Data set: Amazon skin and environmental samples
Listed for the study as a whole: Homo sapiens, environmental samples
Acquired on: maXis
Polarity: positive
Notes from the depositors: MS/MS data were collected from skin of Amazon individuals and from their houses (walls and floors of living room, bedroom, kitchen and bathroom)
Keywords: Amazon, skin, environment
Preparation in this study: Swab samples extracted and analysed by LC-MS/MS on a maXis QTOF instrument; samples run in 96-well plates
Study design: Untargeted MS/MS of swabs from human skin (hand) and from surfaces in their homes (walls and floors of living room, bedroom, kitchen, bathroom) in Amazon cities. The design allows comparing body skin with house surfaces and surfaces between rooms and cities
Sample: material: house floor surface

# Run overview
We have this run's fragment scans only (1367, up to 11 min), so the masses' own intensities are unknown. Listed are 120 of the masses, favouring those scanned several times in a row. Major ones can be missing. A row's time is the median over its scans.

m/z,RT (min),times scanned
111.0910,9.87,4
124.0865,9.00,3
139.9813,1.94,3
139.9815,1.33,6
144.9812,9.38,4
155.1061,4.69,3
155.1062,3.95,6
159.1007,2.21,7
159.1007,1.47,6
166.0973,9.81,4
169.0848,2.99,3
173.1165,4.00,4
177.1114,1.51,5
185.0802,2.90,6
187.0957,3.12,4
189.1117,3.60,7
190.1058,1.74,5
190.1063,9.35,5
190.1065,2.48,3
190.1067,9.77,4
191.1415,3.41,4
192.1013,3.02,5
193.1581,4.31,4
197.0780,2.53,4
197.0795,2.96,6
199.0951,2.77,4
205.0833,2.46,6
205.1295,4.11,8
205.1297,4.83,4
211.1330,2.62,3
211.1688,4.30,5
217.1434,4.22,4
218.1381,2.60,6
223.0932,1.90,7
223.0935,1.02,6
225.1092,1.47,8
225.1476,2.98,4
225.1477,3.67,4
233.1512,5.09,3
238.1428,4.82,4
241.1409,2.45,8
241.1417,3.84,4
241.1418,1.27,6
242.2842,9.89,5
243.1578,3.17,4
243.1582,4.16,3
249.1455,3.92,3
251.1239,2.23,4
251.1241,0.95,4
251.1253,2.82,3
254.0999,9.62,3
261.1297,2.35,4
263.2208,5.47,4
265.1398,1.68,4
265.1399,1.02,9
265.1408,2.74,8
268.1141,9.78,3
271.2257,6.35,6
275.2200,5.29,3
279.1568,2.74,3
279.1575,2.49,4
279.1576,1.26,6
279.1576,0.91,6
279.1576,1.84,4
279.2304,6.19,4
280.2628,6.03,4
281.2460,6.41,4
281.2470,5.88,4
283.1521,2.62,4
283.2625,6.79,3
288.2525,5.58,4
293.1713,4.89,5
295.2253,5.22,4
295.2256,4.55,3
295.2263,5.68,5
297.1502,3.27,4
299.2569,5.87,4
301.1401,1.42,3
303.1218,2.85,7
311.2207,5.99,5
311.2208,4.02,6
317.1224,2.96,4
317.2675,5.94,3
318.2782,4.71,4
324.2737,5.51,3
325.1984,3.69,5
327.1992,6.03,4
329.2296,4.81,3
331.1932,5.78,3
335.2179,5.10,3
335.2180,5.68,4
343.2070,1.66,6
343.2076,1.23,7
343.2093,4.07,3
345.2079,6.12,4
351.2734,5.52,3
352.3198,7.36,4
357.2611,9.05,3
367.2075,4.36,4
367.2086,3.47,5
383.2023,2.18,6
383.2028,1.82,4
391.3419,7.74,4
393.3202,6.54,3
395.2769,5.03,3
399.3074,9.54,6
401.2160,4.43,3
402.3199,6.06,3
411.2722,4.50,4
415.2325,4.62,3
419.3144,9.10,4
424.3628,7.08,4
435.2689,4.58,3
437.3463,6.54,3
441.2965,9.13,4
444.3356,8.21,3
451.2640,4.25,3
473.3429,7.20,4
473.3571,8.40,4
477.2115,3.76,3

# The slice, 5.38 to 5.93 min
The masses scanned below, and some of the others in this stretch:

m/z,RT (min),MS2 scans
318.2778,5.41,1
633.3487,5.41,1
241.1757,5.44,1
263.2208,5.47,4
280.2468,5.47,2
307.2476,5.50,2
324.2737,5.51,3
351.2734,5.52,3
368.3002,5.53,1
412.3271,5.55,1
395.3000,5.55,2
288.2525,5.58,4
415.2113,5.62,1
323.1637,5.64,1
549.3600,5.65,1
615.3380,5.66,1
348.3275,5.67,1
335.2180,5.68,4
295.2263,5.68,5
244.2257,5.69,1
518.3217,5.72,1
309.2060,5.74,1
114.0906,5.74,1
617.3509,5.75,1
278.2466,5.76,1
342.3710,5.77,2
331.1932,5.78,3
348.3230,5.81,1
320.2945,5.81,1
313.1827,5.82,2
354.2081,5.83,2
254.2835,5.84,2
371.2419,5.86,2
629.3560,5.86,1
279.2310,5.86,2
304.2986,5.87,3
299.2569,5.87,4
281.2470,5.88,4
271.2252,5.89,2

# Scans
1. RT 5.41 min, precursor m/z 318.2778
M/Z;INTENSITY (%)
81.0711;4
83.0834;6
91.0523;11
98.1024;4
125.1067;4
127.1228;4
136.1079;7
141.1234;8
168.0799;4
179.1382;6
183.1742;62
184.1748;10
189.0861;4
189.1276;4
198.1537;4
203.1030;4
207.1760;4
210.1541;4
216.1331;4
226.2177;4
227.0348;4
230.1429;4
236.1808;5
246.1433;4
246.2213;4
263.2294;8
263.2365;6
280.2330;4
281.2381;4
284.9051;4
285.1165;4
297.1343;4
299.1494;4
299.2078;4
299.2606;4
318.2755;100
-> No annotation.

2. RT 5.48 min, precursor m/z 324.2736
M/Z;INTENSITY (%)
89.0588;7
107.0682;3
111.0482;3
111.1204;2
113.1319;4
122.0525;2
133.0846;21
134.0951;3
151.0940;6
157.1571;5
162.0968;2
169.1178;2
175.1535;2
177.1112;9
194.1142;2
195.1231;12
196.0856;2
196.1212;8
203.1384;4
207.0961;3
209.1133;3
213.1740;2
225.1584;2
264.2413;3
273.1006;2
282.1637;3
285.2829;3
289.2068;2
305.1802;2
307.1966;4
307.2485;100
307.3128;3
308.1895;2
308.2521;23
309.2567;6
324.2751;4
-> C16H38NO5+; most likely C16H34O5 as [M+NH4]+. No structure assigned. A better scan would help confirm this.
Structure candidates for C16H34O5 [M+NH4]+, most likely first: CCCCCCCCOCCOCCOCCOCCO: 0.33; none of these: 0.67

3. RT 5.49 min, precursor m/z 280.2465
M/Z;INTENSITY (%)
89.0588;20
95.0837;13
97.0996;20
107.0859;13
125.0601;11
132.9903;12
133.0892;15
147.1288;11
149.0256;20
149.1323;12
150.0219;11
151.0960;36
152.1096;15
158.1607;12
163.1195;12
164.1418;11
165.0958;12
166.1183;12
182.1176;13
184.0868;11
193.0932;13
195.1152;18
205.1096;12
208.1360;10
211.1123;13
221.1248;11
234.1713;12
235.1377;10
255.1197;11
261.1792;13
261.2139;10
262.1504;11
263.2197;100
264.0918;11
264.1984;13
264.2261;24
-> Mass differences fit NH3 to 263.2197. Tentative composition C14H34NO4+. A better scan would help confirm this.

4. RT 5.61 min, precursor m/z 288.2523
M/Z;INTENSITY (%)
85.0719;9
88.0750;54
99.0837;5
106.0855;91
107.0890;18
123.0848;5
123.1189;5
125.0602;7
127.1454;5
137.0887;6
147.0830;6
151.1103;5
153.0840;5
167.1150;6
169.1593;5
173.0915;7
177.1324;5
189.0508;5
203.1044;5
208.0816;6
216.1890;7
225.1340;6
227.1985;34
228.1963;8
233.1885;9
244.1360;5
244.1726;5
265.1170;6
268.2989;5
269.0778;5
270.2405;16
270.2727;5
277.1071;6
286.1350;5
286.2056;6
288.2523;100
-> Mass differences fit H2O to 270.2405. Tentatively Lauryl diethanolamide, CCCCCCCCCCCC(=O)N(CCO)CCO or a related isomer (C16H33NO3, [M+H]+).

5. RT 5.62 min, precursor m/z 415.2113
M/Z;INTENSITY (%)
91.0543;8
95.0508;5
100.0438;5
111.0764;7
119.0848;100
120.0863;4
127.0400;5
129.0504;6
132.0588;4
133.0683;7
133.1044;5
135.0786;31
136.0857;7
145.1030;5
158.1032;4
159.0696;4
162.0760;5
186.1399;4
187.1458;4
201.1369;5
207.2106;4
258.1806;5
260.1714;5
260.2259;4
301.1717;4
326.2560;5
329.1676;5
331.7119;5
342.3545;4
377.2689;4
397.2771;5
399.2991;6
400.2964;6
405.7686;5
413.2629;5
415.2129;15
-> Tentative composition C24H31O6+. A better scan would help confirm this.

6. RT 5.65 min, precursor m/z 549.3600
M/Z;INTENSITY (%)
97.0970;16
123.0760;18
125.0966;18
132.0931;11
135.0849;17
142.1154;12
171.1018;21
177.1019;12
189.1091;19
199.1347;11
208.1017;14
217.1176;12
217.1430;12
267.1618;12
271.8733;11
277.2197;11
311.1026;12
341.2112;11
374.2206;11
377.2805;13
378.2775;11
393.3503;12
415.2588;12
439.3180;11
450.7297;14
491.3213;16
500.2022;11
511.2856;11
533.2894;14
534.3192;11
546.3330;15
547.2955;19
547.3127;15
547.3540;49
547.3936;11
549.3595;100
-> Tentative composition C26H54NaO10+. This ion alone may not settle the call. Much of the strong signal is not assigned to this ion.

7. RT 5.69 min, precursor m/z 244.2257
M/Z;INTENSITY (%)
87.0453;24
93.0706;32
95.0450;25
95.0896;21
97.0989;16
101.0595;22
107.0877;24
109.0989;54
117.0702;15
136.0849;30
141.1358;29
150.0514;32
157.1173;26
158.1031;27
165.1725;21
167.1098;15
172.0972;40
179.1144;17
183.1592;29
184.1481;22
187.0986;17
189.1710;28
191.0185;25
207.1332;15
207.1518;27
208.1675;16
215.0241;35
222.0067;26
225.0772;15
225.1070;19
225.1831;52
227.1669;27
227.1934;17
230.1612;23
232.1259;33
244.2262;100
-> Tentative composition C14H30NO2+. A better scan would help confirm this. Much of the strong signal is not assigned to this ion.

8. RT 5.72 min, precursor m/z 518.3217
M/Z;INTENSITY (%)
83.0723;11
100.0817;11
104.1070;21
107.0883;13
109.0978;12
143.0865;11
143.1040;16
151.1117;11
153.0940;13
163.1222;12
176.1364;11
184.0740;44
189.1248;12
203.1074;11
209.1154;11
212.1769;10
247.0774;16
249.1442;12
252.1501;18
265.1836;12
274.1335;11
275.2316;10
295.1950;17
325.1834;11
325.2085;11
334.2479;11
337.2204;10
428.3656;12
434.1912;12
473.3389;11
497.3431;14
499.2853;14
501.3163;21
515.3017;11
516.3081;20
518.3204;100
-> Tentative composition C26H49NO7P+. A better scan would help confirm this.

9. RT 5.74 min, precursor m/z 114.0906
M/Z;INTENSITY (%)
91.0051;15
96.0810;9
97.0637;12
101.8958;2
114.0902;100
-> Mass differences fit NH3 to 97.0637, H2O to 96.0810. Assigned product ions: 97.0637 C6H9O+, 96.0810 C6H10N+. C6H12NO+; most likely C6H11NO as [M+H]+. No structure assigned.

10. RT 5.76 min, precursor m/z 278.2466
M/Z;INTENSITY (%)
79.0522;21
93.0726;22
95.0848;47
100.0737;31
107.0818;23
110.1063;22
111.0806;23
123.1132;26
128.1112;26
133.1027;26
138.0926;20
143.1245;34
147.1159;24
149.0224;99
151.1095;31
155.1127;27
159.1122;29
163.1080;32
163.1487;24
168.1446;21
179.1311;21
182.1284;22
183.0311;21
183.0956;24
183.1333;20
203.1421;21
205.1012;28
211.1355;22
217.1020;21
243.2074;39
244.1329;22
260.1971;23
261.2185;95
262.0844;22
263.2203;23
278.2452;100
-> Mass differences fit NH3 to 261.2185. Fragments with one fitting formula: 163.1487 C12H19+, 95.0848 C7H11+.

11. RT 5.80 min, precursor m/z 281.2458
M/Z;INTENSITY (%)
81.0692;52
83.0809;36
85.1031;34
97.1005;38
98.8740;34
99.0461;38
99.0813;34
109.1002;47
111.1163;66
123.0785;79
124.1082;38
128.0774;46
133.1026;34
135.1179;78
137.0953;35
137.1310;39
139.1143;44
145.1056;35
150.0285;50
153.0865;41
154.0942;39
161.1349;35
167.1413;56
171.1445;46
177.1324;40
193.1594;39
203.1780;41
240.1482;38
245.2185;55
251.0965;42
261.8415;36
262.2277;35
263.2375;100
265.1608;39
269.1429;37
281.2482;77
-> Tentative composition C18H33O2+. A better scan would help confirm this. Much of the strong signal is not assigned to this ion.

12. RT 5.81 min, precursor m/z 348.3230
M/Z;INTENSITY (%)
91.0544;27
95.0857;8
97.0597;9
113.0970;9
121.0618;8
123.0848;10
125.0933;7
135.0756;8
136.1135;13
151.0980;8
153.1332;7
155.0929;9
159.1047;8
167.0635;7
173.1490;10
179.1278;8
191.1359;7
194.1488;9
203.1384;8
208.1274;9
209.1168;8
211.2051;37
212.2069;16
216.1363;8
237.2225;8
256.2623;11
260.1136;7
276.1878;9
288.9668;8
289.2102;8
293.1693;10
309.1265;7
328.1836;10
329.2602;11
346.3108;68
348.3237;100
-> Fragments with one fitting formula: 113.0970 C7H13O+, 95.0857 C7H11+, 91.0544 C7H7+.

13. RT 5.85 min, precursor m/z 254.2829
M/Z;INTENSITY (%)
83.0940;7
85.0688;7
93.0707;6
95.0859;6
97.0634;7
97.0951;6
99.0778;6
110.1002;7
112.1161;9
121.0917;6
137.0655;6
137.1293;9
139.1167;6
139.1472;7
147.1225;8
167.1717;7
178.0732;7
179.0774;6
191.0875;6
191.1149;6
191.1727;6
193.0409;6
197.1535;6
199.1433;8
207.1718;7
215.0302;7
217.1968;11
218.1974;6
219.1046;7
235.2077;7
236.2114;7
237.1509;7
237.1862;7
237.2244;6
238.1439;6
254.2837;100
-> Tentative composition C17H36N+. A better scan would help confirm this.

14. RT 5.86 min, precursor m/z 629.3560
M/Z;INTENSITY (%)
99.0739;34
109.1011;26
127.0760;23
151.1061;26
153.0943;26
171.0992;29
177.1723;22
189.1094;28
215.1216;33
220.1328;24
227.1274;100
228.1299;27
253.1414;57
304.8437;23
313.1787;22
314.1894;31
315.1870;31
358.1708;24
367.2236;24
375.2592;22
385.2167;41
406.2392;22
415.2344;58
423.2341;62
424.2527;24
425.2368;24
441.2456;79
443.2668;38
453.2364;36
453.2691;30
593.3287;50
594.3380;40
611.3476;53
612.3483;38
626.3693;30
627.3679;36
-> Mass differences fit H2O to 611.3476. Fragments with one fitting formula: 127.0760 C7H11O2+, 109.1011 C8H13+.

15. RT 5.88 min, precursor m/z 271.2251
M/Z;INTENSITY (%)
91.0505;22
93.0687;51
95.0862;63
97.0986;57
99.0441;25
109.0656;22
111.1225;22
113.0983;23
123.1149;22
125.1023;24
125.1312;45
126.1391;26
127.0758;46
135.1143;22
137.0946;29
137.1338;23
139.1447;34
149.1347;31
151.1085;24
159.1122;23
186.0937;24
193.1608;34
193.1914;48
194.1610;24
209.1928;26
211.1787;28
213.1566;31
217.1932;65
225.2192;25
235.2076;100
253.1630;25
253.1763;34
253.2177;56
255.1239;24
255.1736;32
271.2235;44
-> Mass differences fit CH2O2 to 225.2192, 3 H2O to 217.1932. Ion formula C16H31O3+; adduct and structure open. A better scan would help confirm this. Much of the strong signal is not assigned to this ion.

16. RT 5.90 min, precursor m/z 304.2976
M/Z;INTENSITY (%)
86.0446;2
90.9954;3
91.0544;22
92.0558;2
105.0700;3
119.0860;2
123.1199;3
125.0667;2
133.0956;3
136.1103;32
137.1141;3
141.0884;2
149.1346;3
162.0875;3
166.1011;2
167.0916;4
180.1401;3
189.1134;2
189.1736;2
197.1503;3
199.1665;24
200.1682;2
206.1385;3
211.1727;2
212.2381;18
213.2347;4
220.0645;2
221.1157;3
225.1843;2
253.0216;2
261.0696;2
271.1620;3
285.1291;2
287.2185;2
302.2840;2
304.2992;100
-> Mass differences fit C3H9NO2 to 213.2347. Fragments with one fitting formula: 91.0544 C7H7+.

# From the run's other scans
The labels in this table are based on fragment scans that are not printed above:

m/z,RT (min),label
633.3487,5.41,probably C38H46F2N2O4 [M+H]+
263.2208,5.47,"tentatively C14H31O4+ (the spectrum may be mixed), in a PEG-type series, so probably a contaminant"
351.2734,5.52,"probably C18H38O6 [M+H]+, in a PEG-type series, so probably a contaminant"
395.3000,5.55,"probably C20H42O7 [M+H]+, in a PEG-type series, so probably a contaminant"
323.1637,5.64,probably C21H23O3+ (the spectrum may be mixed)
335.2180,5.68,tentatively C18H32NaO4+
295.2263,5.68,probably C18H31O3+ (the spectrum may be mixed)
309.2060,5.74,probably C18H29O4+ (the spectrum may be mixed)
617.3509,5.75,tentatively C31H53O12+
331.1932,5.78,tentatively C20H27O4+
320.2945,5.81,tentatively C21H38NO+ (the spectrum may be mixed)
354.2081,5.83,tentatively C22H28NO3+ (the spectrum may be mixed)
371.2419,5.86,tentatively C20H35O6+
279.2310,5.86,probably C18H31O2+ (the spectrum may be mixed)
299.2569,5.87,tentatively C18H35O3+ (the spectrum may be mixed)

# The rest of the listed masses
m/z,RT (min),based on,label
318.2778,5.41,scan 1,no label
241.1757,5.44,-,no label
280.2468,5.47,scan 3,tentatively C14H34NO4+
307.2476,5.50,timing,probably [M+H]+ of the molecule that gives 324.2737 (C16H34O5)
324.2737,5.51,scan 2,probably C16H34O5 [M+NH4]+
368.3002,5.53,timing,"probably [M+NH4]+ of the molecule that gives 351.2734 (C18H38O6), in a PEG-type series, so probably a contaminant"
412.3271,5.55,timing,"probably [M+NH4]+ of the molecule that gives 395.3000 (C20H42O7), in a PEG-type series, so probably a contaminant"
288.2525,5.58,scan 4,"tentatively Lauryl diethanolamide or an isomer, C16H33NO3 [M+H]+, usually a lab contaminant"
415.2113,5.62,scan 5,tentatively C24H31O6+
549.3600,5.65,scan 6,tentatively C26H54NaO10+ (the spectrum may be mixed)
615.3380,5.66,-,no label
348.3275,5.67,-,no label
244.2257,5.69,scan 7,tentatively C14H30NO2+ (the spectrum may be mixed)
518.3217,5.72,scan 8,tentatively C26H49NO7P+
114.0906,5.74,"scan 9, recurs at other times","probably C6H11NO [M+H]+ (perhaps background, or a peak's tail)"
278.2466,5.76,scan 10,no label
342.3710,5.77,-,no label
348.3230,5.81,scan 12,no label
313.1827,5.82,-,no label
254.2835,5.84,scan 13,tentatively C17H36N+
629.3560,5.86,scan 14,no label
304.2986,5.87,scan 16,no label
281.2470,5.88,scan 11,tentatively C18H33O2+ (the spectrum may be mixed)
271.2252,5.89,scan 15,probably C16H31O3+ (the spectrum may be mixed)

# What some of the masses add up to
- At 5.51 min, 2 masses probably come from one molecule, C16H34O5: 324.2737 [M+NH4]+ and 307.2476 [M+H]+.
- At 5.52 min, 2 masses probably come from one molecule, C18H38O6, in a PEG-type series, so probably a contaminant: 351.2734 [M+H]+ and 368.3002 [M+NH4]+.
- At 5.55 min, 2 masses probably come from one molecule, C20H42O7, in a PEG-type series, so probably a contaminant: 395.3000 [M+H]+ and 412.3271 [M+NH4]+.